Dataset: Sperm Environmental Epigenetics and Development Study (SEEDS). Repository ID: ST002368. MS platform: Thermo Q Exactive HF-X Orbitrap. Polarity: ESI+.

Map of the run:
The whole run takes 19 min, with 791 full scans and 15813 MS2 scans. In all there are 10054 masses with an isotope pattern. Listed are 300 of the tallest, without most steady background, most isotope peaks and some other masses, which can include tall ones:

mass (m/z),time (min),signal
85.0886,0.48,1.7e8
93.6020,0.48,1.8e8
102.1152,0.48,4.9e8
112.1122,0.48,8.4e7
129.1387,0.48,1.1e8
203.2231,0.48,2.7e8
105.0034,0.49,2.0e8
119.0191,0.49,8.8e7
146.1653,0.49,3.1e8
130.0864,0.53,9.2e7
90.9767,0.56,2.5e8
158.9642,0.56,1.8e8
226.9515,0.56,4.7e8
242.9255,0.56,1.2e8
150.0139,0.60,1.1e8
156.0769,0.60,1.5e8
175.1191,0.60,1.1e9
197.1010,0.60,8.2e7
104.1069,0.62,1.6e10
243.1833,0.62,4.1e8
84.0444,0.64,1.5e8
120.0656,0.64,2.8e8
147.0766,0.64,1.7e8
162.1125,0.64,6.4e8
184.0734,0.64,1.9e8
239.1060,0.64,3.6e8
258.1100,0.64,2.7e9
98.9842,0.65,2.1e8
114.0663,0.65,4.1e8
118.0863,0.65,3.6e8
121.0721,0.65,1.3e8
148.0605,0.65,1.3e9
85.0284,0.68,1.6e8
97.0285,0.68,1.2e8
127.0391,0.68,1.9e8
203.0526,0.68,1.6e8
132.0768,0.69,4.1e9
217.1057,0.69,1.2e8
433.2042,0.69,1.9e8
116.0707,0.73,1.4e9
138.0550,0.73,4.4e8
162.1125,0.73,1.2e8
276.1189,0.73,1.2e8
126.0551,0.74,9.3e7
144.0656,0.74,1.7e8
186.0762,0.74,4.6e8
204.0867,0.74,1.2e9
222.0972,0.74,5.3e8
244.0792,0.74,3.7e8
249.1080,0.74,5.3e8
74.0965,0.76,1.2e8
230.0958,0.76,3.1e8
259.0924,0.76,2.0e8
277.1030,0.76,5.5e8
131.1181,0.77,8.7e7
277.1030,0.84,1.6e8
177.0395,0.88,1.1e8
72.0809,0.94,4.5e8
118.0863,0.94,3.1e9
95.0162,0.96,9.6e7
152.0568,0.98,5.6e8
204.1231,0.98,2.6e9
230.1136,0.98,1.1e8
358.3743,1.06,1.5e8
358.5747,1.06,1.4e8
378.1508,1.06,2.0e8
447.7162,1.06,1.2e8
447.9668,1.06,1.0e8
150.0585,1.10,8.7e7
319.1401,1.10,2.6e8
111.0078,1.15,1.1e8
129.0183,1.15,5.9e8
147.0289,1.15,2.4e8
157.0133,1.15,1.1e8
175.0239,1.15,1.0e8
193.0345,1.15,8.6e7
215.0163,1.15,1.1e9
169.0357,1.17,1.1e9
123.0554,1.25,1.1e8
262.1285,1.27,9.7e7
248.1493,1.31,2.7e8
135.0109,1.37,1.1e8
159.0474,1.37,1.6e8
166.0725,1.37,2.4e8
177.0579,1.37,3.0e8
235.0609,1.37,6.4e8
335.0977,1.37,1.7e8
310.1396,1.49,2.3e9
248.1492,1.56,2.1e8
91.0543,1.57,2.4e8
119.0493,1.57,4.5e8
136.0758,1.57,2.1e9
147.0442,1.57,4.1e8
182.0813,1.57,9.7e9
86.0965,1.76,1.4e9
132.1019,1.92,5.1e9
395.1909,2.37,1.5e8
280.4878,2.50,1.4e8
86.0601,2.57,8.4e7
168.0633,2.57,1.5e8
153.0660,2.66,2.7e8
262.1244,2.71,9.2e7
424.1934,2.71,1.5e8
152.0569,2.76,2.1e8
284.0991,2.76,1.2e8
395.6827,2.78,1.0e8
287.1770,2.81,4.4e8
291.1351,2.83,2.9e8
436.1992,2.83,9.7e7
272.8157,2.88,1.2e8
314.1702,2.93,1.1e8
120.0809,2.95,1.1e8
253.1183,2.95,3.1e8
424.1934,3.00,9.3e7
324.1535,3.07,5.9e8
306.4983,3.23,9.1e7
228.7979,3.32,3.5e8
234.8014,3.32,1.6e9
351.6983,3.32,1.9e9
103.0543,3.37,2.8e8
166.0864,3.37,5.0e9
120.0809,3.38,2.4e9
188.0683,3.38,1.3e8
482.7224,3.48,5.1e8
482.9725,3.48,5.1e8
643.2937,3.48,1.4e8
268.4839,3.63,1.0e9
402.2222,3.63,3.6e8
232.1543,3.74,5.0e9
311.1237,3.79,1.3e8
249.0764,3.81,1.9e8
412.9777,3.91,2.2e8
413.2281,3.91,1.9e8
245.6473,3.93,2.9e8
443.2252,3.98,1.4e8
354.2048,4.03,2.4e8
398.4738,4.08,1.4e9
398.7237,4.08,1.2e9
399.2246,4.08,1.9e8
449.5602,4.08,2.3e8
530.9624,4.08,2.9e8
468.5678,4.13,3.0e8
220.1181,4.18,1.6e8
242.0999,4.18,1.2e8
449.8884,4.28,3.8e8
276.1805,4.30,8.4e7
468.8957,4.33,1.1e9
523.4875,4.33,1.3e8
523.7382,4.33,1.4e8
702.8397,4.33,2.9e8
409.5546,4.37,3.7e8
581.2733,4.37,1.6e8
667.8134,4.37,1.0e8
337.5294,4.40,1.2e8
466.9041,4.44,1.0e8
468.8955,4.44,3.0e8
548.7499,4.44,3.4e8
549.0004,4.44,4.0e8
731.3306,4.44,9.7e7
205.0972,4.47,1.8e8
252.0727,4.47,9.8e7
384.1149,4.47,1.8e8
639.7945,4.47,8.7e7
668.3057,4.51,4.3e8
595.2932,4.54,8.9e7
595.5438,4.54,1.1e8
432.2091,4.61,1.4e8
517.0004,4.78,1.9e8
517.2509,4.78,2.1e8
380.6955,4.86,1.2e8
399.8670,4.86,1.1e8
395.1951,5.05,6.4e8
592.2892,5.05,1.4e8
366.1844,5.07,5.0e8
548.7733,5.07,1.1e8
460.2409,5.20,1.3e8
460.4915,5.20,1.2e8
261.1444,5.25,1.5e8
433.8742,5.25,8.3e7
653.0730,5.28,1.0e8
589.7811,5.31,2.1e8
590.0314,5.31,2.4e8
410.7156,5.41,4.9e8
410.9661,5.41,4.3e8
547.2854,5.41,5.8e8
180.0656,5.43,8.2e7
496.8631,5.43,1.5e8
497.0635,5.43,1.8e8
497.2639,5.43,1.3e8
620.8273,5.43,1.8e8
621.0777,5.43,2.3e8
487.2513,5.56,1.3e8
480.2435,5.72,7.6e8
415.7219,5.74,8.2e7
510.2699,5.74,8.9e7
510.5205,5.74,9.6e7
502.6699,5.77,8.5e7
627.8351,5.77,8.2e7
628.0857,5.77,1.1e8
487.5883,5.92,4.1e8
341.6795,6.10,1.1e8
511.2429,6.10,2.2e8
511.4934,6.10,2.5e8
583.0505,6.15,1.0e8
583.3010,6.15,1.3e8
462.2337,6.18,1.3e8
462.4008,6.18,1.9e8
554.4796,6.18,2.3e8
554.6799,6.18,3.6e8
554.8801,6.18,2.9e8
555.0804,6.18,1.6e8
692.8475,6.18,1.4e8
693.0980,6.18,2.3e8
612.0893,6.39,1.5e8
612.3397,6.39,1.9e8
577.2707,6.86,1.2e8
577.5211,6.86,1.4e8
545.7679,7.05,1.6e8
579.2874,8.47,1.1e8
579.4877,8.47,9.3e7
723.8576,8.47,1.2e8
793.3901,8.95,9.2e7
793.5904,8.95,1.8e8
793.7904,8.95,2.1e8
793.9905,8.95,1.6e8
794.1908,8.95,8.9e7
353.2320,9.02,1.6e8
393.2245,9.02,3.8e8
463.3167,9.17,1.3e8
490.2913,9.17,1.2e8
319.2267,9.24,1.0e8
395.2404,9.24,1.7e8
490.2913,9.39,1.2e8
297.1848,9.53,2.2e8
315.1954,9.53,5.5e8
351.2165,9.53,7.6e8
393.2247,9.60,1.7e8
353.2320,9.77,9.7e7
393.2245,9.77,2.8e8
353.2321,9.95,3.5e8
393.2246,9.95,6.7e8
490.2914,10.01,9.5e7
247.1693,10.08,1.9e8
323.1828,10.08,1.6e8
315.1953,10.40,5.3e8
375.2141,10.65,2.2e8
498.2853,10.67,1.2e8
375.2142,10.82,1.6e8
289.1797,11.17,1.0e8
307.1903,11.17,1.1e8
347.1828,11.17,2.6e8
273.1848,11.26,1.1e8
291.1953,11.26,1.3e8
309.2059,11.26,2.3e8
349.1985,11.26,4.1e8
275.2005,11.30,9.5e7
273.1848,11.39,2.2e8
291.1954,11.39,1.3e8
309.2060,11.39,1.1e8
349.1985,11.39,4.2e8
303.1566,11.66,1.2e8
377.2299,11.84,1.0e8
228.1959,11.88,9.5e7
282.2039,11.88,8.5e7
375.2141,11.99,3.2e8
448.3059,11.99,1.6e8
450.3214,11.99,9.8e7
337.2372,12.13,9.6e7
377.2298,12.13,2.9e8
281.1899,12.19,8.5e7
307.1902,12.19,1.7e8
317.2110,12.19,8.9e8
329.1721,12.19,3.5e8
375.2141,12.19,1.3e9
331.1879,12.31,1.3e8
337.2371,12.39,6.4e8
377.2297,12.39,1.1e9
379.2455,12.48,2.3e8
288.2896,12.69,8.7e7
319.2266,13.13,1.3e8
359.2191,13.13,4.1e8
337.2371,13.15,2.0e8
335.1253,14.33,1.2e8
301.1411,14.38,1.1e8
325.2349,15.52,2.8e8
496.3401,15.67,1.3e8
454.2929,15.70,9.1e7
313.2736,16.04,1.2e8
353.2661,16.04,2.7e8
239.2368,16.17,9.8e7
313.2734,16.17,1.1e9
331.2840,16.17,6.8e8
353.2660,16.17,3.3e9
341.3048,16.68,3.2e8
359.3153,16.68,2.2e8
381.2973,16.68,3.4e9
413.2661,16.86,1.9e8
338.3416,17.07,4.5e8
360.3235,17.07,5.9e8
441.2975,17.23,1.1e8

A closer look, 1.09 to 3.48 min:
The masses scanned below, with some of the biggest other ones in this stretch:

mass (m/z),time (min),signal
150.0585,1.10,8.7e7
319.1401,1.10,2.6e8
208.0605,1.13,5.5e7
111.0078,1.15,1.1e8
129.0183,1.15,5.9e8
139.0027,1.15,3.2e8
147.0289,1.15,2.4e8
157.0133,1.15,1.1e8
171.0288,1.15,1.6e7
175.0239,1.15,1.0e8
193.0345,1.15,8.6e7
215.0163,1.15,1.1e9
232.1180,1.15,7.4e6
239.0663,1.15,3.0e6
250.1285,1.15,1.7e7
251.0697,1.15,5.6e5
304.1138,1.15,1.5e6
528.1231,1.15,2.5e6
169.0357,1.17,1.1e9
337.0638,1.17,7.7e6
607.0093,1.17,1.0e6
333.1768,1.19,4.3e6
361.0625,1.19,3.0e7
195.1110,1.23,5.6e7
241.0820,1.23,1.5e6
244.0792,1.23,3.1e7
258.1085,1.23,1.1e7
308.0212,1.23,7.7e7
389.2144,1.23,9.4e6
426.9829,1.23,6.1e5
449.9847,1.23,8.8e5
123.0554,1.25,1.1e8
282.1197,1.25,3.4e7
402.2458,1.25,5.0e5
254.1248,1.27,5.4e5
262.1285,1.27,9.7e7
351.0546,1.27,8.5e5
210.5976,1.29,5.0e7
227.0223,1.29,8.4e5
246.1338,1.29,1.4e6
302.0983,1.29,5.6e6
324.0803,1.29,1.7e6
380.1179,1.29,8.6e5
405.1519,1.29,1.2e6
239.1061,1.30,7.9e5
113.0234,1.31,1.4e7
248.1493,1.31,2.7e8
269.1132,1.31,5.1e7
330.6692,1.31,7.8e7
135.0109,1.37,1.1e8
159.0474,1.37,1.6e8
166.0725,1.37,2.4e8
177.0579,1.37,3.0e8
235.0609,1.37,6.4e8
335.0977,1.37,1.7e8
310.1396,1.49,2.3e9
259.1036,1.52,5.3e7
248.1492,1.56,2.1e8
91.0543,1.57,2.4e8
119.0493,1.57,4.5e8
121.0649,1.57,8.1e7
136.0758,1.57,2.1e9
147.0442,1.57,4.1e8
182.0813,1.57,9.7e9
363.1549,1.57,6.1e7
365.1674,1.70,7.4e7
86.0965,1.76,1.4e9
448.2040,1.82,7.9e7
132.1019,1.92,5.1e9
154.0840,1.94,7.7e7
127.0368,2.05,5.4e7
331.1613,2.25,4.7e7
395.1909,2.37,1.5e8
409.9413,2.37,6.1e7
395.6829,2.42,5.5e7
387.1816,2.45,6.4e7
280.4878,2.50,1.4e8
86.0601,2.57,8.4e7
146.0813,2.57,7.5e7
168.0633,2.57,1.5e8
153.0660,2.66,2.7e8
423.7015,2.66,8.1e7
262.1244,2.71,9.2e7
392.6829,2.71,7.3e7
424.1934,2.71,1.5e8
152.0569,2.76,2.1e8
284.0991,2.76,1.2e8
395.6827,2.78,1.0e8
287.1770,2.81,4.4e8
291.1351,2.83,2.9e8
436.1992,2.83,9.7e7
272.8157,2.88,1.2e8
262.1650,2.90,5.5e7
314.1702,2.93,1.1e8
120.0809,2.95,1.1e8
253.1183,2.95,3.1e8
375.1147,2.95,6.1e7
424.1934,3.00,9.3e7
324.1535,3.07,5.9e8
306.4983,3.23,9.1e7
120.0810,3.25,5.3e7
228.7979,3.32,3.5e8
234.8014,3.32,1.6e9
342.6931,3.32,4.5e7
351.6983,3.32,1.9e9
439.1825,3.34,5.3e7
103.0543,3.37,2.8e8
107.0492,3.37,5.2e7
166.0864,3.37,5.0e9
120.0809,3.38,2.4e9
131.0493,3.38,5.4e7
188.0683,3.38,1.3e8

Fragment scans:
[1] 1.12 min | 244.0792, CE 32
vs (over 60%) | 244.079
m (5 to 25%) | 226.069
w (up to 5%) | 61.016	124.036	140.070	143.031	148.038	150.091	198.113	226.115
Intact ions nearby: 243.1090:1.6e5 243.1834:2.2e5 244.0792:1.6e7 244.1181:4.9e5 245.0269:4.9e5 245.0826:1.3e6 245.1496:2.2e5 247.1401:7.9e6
Neutral formula C8H15NO6 ([M+Na]+); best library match N-acetylglucosamine, SMILES CC(O)=NC1C(O)OC(CO)C(O)C1O. The isomer N-Acetyl-D-Mannosamine (CC(O)=NC(C=O)C(O)C(O)C(O)CO) fits about as well. Belongs to Organic oxygen compounds / Organooxygen compounds.
Fragment ions:
m/z 244.079 precursor
m/z 226.069 C8H13NNaO5+ loss of H2O
m/z 143.031 C4H8NaO4+
m/z 124.036 C4H7NNaO2+

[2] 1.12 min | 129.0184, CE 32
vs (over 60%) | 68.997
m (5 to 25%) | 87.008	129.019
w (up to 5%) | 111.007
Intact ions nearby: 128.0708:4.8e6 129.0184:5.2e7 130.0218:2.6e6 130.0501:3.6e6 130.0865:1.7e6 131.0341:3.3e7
The ion is C5H5O4+. Possibly formed in the source.
Fragment ions:
m/z 129.019 precursor
m/z 111.007 C5H3O3+ loss of H2O
m/z 87.008 C3H3O3+ loss of C2H2O
m/z 68.997 C3HO2+ loss of C2H4O2

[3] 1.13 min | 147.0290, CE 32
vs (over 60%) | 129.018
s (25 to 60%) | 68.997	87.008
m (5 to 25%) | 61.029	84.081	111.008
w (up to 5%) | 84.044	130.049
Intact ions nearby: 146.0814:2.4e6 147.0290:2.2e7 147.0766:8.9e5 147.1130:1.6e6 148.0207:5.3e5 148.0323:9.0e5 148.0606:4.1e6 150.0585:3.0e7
The ion is C5H7O5+. Possibly formed in the source.
Fragment ions:
m/z 129.018 C5H5O4+ loss of H2O
m/z 111.008 C5H3O3+ loss of 2 H2O
m/z 87.008 C3H3O3+ loss of C2H4O2
m/z 68.997 C3HO2+ loss of C2H6O3
m/z 61.029 C2H5O2+ loss of C3H2O3

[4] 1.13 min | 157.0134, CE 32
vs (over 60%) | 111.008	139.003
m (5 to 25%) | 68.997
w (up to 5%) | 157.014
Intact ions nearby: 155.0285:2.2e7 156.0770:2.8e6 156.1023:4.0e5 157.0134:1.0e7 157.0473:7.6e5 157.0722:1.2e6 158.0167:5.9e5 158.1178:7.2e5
The ion is C6H5O5+. Possibly formed in the source.
Fragment ions:
m/z 157.014 precursor
m/z 111.008 C5H3O3+ loss of CH2O2
m/z 68.997 C3HO2+ loss of C3H4O3

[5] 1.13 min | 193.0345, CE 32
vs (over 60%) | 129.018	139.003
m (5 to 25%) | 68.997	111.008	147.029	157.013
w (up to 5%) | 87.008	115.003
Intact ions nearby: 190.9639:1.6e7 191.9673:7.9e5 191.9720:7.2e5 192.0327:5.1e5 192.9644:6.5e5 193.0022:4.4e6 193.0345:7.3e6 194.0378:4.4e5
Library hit: Citric acid; C6H8O7; [M+H]+; O=C(O)CC(O)(CC(=O)O)C(=O)O. Class: Organic acids and derivatives > Carboxylic acids and derivatives.
Fragment ions:
m/z 157.013 C6H5O5+ loss of 2 H2O
m/z 147.029 C5H7O5+ loss of CH2O2
m/z 129.018 C5H5O4+ loss of CH2O2 + H2O
m/z 115.003 C4H3O4+ loss of C2H6O3
m/z 111.008 C5H3O3+
m/z 87.008 C3H3O3+
m/z 68.997 C3HO2+

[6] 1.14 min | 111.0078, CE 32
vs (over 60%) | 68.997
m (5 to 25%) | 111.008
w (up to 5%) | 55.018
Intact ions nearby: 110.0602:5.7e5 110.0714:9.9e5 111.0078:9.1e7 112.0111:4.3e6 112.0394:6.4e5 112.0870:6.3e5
Elutes with scan 3, and the two masses fit one molecule, C5H6O5, as [M+H]+ there and [M+H-2H2O]+ here. That would make the ion C5H3O3+.
Fragment ions:
m/z 111.008 precursor
m/z 68.997 C3HO2+ loss of C2H2O
m/z 55.018 C3H3O+ loss of C2O2

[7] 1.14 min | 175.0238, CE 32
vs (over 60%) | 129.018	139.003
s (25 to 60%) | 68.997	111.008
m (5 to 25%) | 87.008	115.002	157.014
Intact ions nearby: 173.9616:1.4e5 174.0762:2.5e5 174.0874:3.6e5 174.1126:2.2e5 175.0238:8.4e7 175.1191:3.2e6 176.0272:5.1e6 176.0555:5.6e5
Appears at about the same time as scan 5, and together they fit one molecule, C6H8O7, as [M+H]+ there and [M+H-H2O]+ here. So this ion is probably C6H7O6+.
Fragment ions:
m/z 157.014 C6H5O5+ loss of H2O
m/z 129.018 C5H5O4+ loss of CH2O2
m/z 115.002 C4H3O4+ loss of C2H4O2
m/z 111.008 C5H3O3+ loss of CH2O2 + H2O
m/z 87.008 C3H3O3+ loss of C3H4O3
m/z 68.997 C3HO2+

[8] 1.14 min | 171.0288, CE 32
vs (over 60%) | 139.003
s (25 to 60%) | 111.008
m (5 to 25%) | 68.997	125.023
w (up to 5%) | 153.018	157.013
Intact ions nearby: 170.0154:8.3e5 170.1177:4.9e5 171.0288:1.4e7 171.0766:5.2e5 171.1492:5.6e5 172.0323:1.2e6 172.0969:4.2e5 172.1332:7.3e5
The ion is C7H7O5+.
Fragment ions:
m/z 157.013 C6H5O5+ loss of CH2
m/z 125.023 C6H5O3+ loss of CH2O2
m/z 111.008 C5H3O3+ loss of C2H4O2
m/z 68.997 C3HO2+

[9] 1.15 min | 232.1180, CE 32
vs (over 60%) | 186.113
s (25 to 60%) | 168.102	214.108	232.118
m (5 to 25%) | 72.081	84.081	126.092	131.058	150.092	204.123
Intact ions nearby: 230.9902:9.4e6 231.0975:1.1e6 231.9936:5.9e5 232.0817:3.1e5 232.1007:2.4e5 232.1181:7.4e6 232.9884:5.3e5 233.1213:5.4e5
The ion is C10H18NO5+. Likely class: Carboxylic acids and derivatives.
Fragment ions:
m/z 232.118 precursor
m/z 214.108 C10H16NO4+ loss of H2O
m/z 204.123 C9H18NO4+ loss of CO
m/z 186.113 C9H16NO3+ loss of CH2O2
m/z 168.102 C9H14NO2+ loss of CH2O2 + H2O
m/z 150.092 C9H12NO+
m/z 126.092 C7H12NO+
m/z 84.081 C5H10N+
m/z 72.081 C4H10N+

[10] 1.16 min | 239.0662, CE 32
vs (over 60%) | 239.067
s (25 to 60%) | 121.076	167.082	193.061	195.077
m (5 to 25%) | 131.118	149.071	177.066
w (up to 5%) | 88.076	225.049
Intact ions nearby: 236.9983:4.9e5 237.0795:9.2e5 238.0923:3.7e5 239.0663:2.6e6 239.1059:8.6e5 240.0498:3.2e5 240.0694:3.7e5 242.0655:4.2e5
C10H11N2O5+; most likely C10H10N2O5 as [M+H]+. No structure assigned.
Fragment ions:
m/z 239.067 precursor
m/z 195.077 C9H11N2O3+ loss of CO2
m/z 193.061 C9H9N2O3+ loss of CH2O2
m/z 177.066 C9H9N2O2+ loss of CH2O3
m/z 167.082 C8H11N2O2+ loss of C2O3
m/z 149.071 C8H9N2O+ loss of C2H2O4
m/z 121.076 C7H9N2+

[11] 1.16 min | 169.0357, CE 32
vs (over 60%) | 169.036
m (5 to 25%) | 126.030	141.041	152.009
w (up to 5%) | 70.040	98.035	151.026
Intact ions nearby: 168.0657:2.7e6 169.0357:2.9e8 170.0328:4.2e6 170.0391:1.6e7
Uric acid, C5H4N4O3, [M+H]+, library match (level 2). SMILES O=c1[nH]c(=O)c2[nH]c(=O)[nH]c2[nH]1. (Imidazopyrimidines).
Fragment ions:
m/z 169.036 precursor
m/z 151.026 C5H3N4O2+ loss of H2O
m/z 141.041 C4H5N4O2+ loss of CO
m/z 126.030 C4H4N3O2+ loss of HNCO
m/z 98.035 C3H4N3O+ loss of C2HNO2

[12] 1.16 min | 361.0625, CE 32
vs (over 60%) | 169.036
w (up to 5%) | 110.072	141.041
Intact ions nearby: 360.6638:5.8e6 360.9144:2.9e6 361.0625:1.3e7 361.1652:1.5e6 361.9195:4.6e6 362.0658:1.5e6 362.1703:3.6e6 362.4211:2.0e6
Ion C11H13N4O10+; neutral C11H12N4O10, RDBE 8; structure open.
Fragment ions:
m/z 169.036 C5H5N4O3+

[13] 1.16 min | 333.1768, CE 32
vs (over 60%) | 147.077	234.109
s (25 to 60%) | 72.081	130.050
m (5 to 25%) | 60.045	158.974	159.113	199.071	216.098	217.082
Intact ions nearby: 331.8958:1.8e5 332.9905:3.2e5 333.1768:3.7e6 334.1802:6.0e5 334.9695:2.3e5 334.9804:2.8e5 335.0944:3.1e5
C13H25N4O6+; most likely C13H24N4O6 as [M+H]+. No structure assigned. Likely class: Polypeptides.
Possible structures for C13H24N4O6 [M+H]+ (probability):
43% Val-Ser-Gln, CC(C)C(N)C(=O)NC(CO)C(=O)NC(CCC(N)=O)C(=O)O
57% not listed
Fragment ions:
m/z 234.109 C8H16N3O5+ loss of C5H9NO
m/z 217.082 C8H13N2O5+
m/z 216.098 C8H14N3O4+
m/z 199.071 C8H11N2O4+
m/z 159.113 C7H15N2O2+
m/z 147.077 C5H11N2O3+
m/z 130.050 C5H8NO3+
m/z 72.081 C4H10N+
m/z 60.045 C2H6NO+

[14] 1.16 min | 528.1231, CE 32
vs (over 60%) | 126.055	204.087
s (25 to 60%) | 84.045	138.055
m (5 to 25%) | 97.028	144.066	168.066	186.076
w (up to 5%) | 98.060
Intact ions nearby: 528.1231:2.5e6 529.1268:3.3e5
Formula candidates: C17H27N3O14P+ 0.16. Fragments with one fitting formula: 168.066 C8H10NO3+, 144.066 C6H10NO3+, 138.055 C7H8NO2+, 126.055 C6H8NO2+, 97.028 C5H5O2+, 84.045 C4H6NO+. Possible markers: 84.045 (glutamate or glutamine fragment).

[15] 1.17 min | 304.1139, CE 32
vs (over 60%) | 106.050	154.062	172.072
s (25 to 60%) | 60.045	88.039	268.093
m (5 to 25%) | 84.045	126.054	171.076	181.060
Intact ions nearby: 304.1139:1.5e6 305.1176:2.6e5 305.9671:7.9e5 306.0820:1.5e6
C11H18N3O7+; most likely C11H17N3O7 as [M+H]+. No structure assigned.
Possible structures (probability):
9% O=C1CCC(C(=O)NC(CO)C(=O)NC(CO)C(=O)O)N1 as [M+H]+ (in silico)
5% Glu-Ser-Ser, NC(CCC(=O)O)C(=O)NC(CO)C(=O)NC(CO)C(=O)O as [M+H-H2O]+
86% not listed
Fragment ions:
m/z 268.093 C11H14N3O5+ loss of 2 H2O
m/z 181.060 C8H9N2O3+
m/z 172.072 C6H10N3O3+
m/z 171.076 C7H11N2O3+
m/z 154.062 C6H8N3O2+
m/z 126.054 C6H8NO2+
m/z 106.050 C3H8NO3+
m/z 88.039 C3H6NO2+
m/z 84.045 C4H6NO+
m/z 60.045 C2H6NO+

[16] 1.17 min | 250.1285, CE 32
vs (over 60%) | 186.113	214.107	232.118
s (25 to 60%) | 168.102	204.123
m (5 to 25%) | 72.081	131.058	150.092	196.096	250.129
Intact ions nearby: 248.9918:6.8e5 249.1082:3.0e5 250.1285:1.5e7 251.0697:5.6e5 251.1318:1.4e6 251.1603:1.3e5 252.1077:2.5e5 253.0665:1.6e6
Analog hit: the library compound | CC(C)CC(NC(C=O)C(O)C(O)C(O)CO)C(=O)O | [M+H]+ | delta -44.0262 | -C2H4O. (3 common, 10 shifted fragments) So [M+H]+ of C10H19NO6. The link is tentative.
Fragment ions:
m/z 250.129 precursor
m/z 232.118 C10H18NO5+ loss of H2O
m/z 214.107 C10H16NO4+ loss of 2 H2O
m/z 204.123 C9H18NO4+ loss of CH2O2
m/z 196.096 C10H14NO3+ loss of 3 H2O
m/z 186.113 C9H16NO3+ loss of CH2O2 + H2O
m/z 168.102 C9H14NO2+
m/z 150.092 C9H12NO+

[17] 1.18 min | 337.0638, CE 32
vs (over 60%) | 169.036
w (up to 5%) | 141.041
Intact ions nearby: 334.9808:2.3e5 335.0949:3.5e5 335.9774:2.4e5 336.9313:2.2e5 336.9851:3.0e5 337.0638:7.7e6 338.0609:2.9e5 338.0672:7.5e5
Elutes with scan 11, and together they fit one molecule, C5H4N4O3, as [M+H]+ there and [2M+H]+ here. The ion is then C10H9N8O6+.
Fragment ions:
m/z 169.036 C5H5N4O3+

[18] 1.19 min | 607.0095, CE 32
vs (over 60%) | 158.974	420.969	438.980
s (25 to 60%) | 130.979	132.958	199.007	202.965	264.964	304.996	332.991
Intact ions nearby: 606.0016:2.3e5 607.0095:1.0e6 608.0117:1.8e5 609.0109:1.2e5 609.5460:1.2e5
Reads as inorganic or metal-containing ion.

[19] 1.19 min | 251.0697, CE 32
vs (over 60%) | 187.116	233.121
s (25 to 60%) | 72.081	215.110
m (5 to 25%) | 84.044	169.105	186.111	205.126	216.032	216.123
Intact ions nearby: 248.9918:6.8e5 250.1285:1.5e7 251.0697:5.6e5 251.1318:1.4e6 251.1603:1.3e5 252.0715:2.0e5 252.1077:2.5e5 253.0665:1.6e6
Fragments with one fitting formula: 84.044 C4H6NO+, 72.081 C4H10N+. The spectrum may be mixed.

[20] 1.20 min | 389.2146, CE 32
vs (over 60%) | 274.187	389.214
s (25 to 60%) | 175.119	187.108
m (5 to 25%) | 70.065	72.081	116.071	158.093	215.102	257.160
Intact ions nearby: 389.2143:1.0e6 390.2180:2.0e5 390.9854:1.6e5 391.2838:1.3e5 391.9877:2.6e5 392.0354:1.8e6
C15H29N6O6+; most likely C15H28N6O6 as [M+H]+. No structure assigned. Likely class: Polypeptides.
Possible structures for C15H28N6O6 [M+H]+ (probability):
43% aspartylvalylarginine, CC(C)C(NC(=O)C(N)CC(=O)O)C(=O)NC(CCCN=C(N)N)C(=O)O
57% not listed
Fragment ions:
m/z 389.214 precursor
m/z 274.187 C11H24N5O3+
m/z 215.102 C9H15N2O4+
m/z 187.108 C8H15N2O3+
m/z 175.119 C6H15N4O2+
m/z 158.093 C6H12N3O2+
m/z 116.071 C5H10NO2+
m/z 72.081 C4H10N+
m/z 70.065 C4H8N+

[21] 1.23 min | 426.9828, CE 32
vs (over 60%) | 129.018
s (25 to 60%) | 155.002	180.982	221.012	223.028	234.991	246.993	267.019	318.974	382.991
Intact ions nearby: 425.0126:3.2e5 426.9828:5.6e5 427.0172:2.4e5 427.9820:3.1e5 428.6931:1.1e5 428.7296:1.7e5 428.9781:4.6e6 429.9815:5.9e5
Unknown.

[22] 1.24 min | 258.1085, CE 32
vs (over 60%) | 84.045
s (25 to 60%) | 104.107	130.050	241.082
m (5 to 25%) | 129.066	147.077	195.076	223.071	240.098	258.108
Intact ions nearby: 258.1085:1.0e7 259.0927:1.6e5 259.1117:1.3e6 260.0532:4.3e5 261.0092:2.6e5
The ion is C10H16N3O5+. Another ion of the same compound would help confirm this.
Fragment ions:
m/z 258.108 precursor
m/z 241.082 C10H13N2O5+ loss of NH3
m/z 240.098 C10H14N3O4+ loss of H2O
m/z 223.071 C10H11N2O4+ loss of H2O + NH3
m/z 195.076 C9H11N2O3+ loss of CH5NO2
m/z 147.077 C5H11N2O3+
m/z 130.050 C5H8NO3+
m/z 129.066 C5H9N2O2+
m/z 84.045 C4H6NO+

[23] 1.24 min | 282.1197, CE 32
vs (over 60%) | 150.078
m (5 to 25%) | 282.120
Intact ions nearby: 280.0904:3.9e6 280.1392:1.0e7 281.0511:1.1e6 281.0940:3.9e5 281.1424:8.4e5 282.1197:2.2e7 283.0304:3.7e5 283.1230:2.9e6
The ion is C11H16N5O4+.
Fragment ions:
m/z 282.120 precursor
m/z 150.078 C6H8N5+

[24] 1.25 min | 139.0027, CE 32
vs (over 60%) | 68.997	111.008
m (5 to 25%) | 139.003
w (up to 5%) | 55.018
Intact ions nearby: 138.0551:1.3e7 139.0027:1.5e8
The ion is C6H3O4+. Possibly formed in the source.
Fragment ions:
m/z 139.003 precursor
m/z 111.008 C5H3O3+ loss of CO
m/z 68.997 C3HO2+ loss of C3H2O2
m/z 55.018 C3H3O+ loss of C3O3

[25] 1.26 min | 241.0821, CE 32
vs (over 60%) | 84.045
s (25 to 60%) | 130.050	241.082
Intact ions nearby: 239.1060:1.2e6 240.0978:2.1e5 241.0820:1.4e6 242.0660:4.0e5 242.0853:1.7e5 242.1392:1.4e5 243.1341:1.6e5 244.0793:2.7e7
Appears at about the same time as scan 22, which has this ion among its fragments, so it may be a piece broken off in the ion source. Without that clue: The ion is C10H13N2O5+. Likely class: Carboxylic acids and derivatives.
Fragment ions:
m/z 241.082 precursor
m/z 130.050 C5H8NO3+
m/z 84.045 C4H6NO+

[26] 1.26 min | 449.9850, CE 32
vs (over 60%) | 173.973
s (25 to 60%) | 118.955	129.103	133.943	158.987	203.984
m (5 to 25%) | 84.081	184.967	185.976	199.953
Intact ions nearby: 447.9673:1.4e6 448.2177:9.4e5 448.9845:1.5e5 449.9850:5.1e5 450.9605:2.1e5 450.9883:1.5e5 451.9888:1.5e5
Reads as inorganic or metal-containing ion.

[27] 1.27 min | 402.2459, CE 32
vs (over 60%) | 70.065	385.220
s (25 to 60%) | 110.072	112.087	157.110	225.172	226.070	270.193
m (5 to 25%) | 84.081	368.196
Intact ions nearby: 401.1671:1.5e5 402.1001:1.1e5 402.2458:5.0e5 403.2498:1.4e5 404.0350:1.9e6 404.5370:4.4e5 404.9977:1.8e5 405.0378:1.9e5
C16H32N7O5+; most likely C16H31N7O5 as [M+H]+. No structure assigned. Likely class: Polypeptides.
Fragment ions:
m/z 385.220 C16H29N6O5+ loss of NH3
m/z 270.193 C12H24N5O2+
m/z 226.070 C8H10N4O4+•
m/z 112.087 C5H10N3+
m/z 110.072 C5H8N3+
m/z 84.081 C5H10N+
m/z 70.065 C4H8N+

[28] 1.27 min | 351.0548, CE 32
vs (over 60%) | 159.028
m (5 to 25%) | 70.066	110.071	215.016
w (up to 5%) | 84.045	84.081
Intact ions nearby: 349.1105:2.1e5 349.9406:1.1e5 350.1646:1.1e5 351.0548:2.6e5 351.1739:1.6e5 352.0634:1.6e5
Formula candidates: C11H12N4NaO8+ 0.49. Fragments with one fitting formula: 110.071 C5H8N3+, 70.066 C4H8N+.

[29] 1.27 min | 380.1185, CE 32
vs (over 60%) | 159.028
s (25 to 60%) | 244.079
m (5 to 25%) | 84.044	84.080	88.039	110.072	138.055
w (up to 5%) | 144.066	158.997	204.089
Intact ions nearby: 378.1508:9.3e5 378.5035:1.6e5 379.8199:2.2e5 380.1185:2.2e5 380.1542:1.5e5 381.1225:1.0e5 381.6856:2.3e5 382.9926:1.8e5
Fragments with one fitting formula: 138.055 C7H8NO2+, 110.072 C5H8N3+, 88.039 C3H6NO2+, 84.080 C5H10N+, 84.044 C4H6NO+. The spectrum may be mixed.

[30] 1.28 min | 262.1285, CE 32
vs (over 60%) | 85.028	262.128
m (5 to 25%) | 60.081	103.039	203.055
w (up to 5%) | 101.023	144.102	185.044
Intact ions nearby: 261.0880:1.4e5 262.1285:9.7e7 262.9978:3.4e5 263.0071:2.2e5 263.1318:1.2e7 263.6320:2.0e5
CAR 4:1;O2, C11H19NO6, [M+H]+ (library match). The places of the oxygens and of any double bond are not determined. (acylcarnitine).
Fragment ions:
m/z 262.128 precursor
m/z 203.055 C8H11O6+ loss of C3H9N
m/z 185.044 C8H9O5+
m/z 144.102 C7H14NO2+
m/z 103.039 C4H7O3+
m/z 101.023 C4H5O3+
m/z 85.028 C4H5O2+
m/z 60.081 C3H10N+

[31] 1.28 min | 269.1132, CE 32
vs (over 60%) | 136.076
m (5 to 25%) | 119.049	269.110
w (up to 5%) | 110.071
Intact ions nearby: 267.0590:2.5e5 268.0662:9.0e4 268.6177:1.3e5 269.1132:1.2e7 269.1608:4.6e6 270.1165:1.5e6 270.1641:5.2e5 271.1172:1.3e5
The ion is C12H17N2O5+. Likely class: Carboxylic acids and derivatives.
Fragment ions:
m/z 136.076 C8H10NO+
m/z 119.049 C8H7O+

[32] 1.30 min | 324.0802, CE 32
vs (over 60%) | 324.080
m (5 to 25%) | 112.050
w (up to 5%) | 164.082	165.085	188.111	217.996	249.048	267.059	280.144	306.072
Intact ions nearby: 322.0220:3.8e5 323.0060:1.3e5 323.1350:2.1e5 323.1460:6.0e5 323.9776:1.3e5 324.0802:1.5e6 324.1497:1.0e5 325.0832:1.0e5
The ion is C11H15N3NaO7+. Another ion of the same compound would help confirm this.
Fragment ions:
m/z 324.080 precursor
m/z 267.059 C9H12N2NaO6+ loss of C2H3NO
m/z 249.048 C9H10N2NaO5+ loss of C2H5NO2
m/z 164.082 C8H10N3O+
m/z 112.050 C4H6N3O+

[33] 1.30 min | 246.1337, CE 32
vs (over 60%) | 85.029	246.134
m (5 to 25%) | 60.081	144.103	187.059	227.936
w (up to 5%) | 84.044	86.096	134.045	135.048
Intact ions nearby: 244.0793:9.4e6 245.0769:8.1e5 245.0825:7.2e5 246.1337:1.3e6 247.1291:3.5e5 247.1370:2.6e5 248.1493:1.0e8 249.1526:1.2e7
CAR 4:1;O, C11H19NO5, [M+H]+; acylcarnitine by its class-specific fragments. Only the carbons, unsaturation and extra oxygens of the chain are known.
Fragment ions:
m/z 246.134 precursor
m/z 144.103 C7H14NO2+
m/z 134.045 C4H8NO4+
m/z 86.096 C5H12N+
m/z 85.029 C4H5O2+
m/z 84.044 C4H6NO+
m/z 60.081 C3H10N+

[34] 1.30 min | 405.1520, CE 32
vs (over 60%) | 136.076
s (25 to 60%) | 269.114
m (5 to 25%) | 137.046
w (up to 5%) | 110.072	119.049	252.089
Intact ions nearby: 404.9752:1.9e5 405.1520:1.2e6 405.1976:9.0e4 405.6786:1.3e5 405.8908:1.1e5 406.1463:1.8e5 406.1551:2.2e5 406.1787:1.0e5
Formula candidates: C17H21N6O6+ 0.25. Fragments with one fitting formula: 137.046 C5H5N4O+, 136.076 C8H10NO+. Possible markers: 136.076 (tyrosine immonium).

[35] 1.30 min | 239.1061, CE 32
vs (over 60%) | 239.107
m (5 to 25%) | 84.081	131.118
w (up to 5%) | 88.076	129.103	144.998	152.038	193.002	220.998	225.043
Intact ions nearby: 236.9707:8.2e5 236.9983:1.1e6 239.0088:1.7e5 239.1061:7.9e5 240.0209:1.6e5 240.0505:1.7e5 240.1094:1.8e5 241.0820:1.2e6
Tentatively 4-(2-Hydroxyethyl)-1-piperazineethanesulfonic acid, O=S(=O)(O)CCN1CCN(CCO)CC1 (C8H18N2O4S, [M+H]+). Likely class: Diazinanes.
Possible structures for C8H18N2O4S [M+H]+ (probability):
58% 4-(2-Hydroxyethyl)-1-piperazineethanesulfonic acid, O=S(=O)(O)CCN1CCN(CCO)CC1
42% not listed
Fragment ions:
m/z 239.107 precursor
m/z 152.038 C4H10NO3S+ loss of C4H9NO
m/z 131.118 C6H15N2O+
m/z 129.103 C6H13N2O+
m/z 88.076 C4H10NO+
m/z 84.081 C5H10N+

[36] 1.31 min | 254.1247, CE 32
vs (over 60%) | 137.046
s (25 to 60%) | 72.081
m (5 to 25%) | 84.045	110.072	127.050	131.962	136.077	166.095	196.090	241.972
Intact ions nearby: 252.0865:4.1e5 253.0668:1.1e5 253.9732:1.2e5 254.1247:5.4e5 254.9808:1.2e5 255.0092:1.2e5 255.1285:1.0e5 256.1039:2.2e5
Best ion formula, uncertain: C10H16N5O3+.
Fragment ions:
m/z 137.046 C5H5N4O+
m/z 127.050 C5H7N2O2+
m/z 84.045 C4H6NO+
m/z 72.081 C4H10N+

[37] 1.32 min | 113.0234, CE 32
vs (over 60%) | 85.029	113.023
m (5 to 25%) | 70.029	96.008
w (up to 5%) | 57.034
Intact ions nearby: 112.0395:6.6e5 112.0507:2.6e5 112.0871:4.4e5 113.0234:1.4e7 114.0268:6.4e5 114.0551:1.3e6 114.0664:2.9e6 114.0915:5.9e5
The ion is C5H5O3+.
Possible structures for C5H6O4 [M+H-H2O]+ (probability):
29% Itaconic acid, C=C(CC(=O)O)C(=O)O
6% Acetylpyruvic acid, CC(=O)CC(=O)C(=O)O
65% not listed
Fragment ions:
m/z 113.023 precursor
m/z 85.029 C4H5O2+ loss of CO
m/z 57.034 C3H5O+ loss of C2O2

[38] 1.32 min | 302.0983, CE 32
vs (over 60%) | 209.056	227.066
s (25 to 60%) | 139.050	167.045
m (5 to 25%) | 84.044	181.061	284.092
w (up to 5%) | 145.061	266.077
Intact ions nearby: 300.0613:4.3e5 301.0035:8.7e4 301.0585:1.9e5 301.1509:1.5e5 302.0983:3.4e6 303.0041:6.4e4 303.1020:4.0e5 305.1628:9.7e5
The ion is C11H16N3O7+.
Fragment ions:
m/z 227.066 C9H11N2O5+ loss of C2H5NO2
m/z 209.056 C9H9N2O4+ loss of C2H7NO3
m/z 181.061 C8H9N2O3+
m/z 167.045 C7H7N2O3+
m/z 139.050 C6H7N2O2+
m/z 84.044 C4H6NO+

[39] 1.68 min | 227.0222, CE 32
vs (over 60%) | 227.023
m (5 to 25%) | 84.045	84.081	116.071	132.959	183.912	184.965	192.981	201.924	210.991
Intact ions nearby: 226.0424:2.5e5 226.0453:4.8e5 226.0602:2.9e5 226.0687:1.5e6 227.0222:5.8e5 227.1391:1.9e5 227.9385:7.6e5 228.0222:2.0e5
Reads as inorganic or metal-containing ion. This scan alone may not settle the call.

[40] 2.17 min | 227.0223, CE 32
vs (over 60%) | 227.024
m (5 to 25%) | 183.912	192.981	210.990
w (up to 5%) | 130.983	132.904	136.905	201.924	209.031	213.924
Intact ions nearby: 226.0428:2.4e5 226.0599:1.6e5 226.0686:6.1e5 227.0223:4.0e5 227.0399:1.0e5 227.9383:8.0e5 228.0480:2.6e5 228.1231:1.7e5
Reads as inorganic or metal-containing ion.

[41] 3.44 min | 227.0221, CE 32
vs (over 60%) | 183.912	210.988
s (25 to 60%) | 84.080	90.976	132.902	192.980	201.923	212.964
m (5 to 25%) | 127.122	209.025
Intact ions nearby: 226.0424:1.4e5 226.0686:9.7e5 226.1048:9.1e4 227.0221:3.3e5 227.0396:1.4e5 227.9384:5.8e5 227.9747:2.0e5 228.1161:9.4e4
Reads as inorganic or metal-containing ion.

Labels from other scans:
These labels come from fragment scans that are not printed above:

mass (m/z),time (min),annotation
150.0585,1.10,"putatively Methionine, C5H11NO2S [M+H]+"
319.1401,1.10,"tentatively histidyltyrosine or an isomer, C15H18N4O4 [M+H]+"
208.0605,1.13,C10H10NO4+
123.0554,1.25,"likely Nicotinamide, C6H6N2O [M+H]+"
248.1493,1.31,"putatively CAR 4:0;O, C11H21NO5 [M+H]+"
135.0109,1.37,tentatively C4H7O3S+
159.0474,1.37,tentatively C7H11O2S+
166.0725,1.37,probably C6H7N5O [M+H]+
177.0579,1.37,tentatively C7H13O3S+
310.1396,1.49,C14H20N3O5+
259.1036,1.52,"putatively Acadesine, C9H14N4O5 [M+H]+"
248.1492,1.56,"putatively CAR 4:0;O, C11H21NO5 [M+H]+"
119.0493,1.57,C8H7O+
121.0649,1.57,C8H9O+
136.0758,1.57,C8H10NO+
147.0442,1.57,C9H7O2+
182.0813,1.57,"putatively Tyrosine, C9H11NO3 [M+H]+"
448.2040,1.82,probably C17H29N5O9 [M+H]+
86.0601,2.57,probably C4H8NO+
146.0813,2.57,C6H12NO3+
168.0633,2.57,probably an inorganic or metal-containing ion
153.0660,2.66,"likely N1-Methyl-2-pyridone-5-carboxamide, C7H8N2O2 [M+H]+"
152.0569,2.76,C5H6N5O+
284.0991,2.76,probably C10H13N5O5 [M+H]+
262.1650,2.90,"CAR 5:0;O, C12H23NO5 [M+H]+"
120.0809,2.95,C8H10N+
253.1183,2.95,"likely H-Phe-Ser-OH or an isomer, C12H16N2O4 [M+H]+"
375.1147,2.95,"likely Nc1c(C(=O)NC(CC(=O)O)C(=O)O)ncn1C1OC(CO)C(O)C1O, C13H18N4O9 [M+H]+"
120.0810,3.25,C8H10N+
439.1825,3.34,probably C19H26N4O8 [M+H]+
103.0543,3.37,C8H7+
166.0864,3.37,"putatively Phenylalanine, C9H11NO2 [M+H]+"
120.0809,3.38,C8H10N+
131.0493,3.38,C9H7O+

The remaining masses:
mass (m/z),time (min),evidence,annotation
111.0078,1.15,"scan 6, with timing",probably [M+H-2H2O]+ of the molecule that gives 147.0289 (C5H6O5)
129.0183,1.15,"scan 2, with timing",probably [M+H-H2O]+ of the molecule that gives 147.0289 (C5H6O5)
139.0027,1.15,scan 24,C6H3O4+
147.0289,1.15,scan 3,"C5H7O5+, which with 129.0183 and 111.0078 fits [M+H]+ of C5H6O5"
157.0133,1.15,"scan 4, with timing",probably [M+H-2H2O]+ of the molecule that gives 193.0345 (putatively Citric acid)
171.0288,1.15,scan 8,C7H7O5+
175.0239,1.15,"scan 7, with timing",probably [M+H-H2O]+ of the molecule that gives 193.0345 (putatively Citric acid)
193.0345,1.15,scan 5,"putatively Citric acid, C6H8O7 [M+H]+"
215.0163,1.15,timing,probably [M+Na]+ of the molecule that gives 193.0345 (putatively Citric acid)
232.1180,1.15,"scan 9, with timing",probably [M+H-H2O]+ of the molecule that gives 250.1285 (C10H19NO6)
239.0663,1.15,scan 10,probably C10H10N2O5 [M+H]+
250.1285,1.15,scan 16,probably C10H19NO6 [M+H]+
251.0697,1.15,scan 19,unknown
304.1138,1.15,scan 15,probably C11H17N3O7 [M+H]+
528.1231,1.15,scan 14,unknown
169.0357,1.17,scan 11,"putatively Uric acid, C5H4N4O3 [M+H]+"
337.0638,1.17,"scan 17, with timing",probably [2M+H]+ of the molecule that gives 169.0357 (putatively Uric acid)
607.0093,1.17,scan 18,probably an inorganic or metal-containing ion
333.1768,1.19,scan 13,probably C13H24N4O6 [M+H]+
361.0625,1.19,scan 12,C11H13N4O10+
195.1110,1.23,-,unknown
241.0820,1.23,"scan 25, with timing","C10H13N2O5+, probably an in-source fragment of the molecule that gives 258.1085 (C10H16N3O5+)"
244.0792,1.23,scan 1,"putatively N-acetylglucosamine or an isomer, C8H15NO6 [M+Na]+"
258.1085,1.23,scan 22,probably C10H16N3O5+
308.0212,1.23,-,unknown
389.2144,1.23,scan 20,probably C15H28N6O6 [M+H]+
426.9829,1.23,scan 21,unknown
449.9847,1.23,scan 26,probably an inorganic or metal-containing ion
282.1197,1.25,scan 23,C11H16N5O4+
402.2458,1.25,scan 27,probably C16H31N7O5 [M+H]+
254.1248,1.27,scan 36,tentatively C10H16N5O3+
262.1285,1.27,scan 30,"putatively CAR 4:1;O2, C11H19NO6 [M+H]+"
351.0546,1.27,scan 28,unknown
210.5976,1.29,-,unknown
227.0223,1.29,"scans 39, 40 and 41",probably an inorganic or metal-containing ion
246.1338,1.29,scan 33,"CAR 4:1;O, C11H19NO5 [M+H]+"
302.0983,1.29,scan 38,C11H16N3O7+
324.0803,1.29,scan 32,probably C11H15N3NaO7+
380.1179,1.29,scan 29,unknown
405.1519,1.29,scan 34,unknown
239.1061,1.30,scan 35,"tentatively 4-(2-Hydroxyethyl)-1-piperazineethanesulfonic acid, C8H18N2O4S [M+H]+, usually a lab contaminant"
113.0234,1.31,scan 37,C5H5O3+
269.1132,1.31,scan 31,C12H17N2O5+
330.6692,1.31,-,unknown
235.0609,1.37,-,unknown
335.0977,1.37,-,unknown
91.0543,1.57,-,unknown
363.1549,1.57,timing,probably [2M+H]+ of the molecule that gives 182.0813 (putatively Tyrosine)
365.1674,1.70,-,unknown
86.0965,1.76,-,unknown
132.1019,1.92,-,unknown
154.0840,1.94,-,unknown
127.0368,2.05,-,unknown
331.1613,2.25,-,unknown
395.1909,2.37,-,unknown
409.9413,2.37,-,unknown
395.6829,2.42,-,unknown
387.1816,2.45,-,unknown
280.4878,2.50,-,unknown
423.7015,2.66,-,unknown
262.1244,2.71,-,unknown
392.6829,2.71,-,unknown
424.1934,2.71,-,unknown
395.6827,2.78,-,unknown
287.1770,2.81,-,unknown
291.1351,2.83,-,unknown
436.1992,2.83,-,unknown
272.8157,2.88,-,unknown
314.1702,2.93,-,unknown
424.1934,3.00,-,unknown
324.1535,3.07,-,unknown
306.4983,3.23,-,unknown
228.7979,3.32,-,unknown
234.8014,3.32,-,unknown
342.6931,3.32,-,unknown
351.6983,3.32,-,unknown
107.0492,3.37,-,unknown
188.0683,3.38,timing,probably [M+Na]+ of the molecule that gives 166.0864 (putatively Phenylalanine)

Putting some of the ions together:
- At 1.15 min, 4 masses probably come from one molecule, putatively Citric acid (C6H8O7): 193.0345 [M+H]+, 215.0163 [M+Na]+, 175.0239 [M+H-H2O]+ and 157.0133 [M+H-2H2O]+.
- At 1.15 min, 2 masses probably come from one molecule, C10H19NO6: 250.1285 [M+H]+ and 232.1180 [M+H-H2O]+.
- At 1.15 min, 3 masses probably come from one molecule, C5H6O5: 147.0289 [M+H]+, 129.0183 [M+H-H2O]+ and 111.0078 [M+H-2H2O]+.
- At 1.17 min, 2 masses probably come from one molecule, putatively Uric acid (C5H4N4O3): 169.0357 [M+H]+ and 337.0638 [2M+H]+.
- At 1.57 min, 2 masses probably come from one molecule, putatively Tyrosine (C9H11NO3): 182.0813 [M+H]+ and 363.1549 [2M+H]+.
- At 3.37 min, 2 masses probably come from one molecule, putatively Phenylalanine (C9H11NO2): 166.0864 [M+H]+ and 188.0683 [M+Na]+.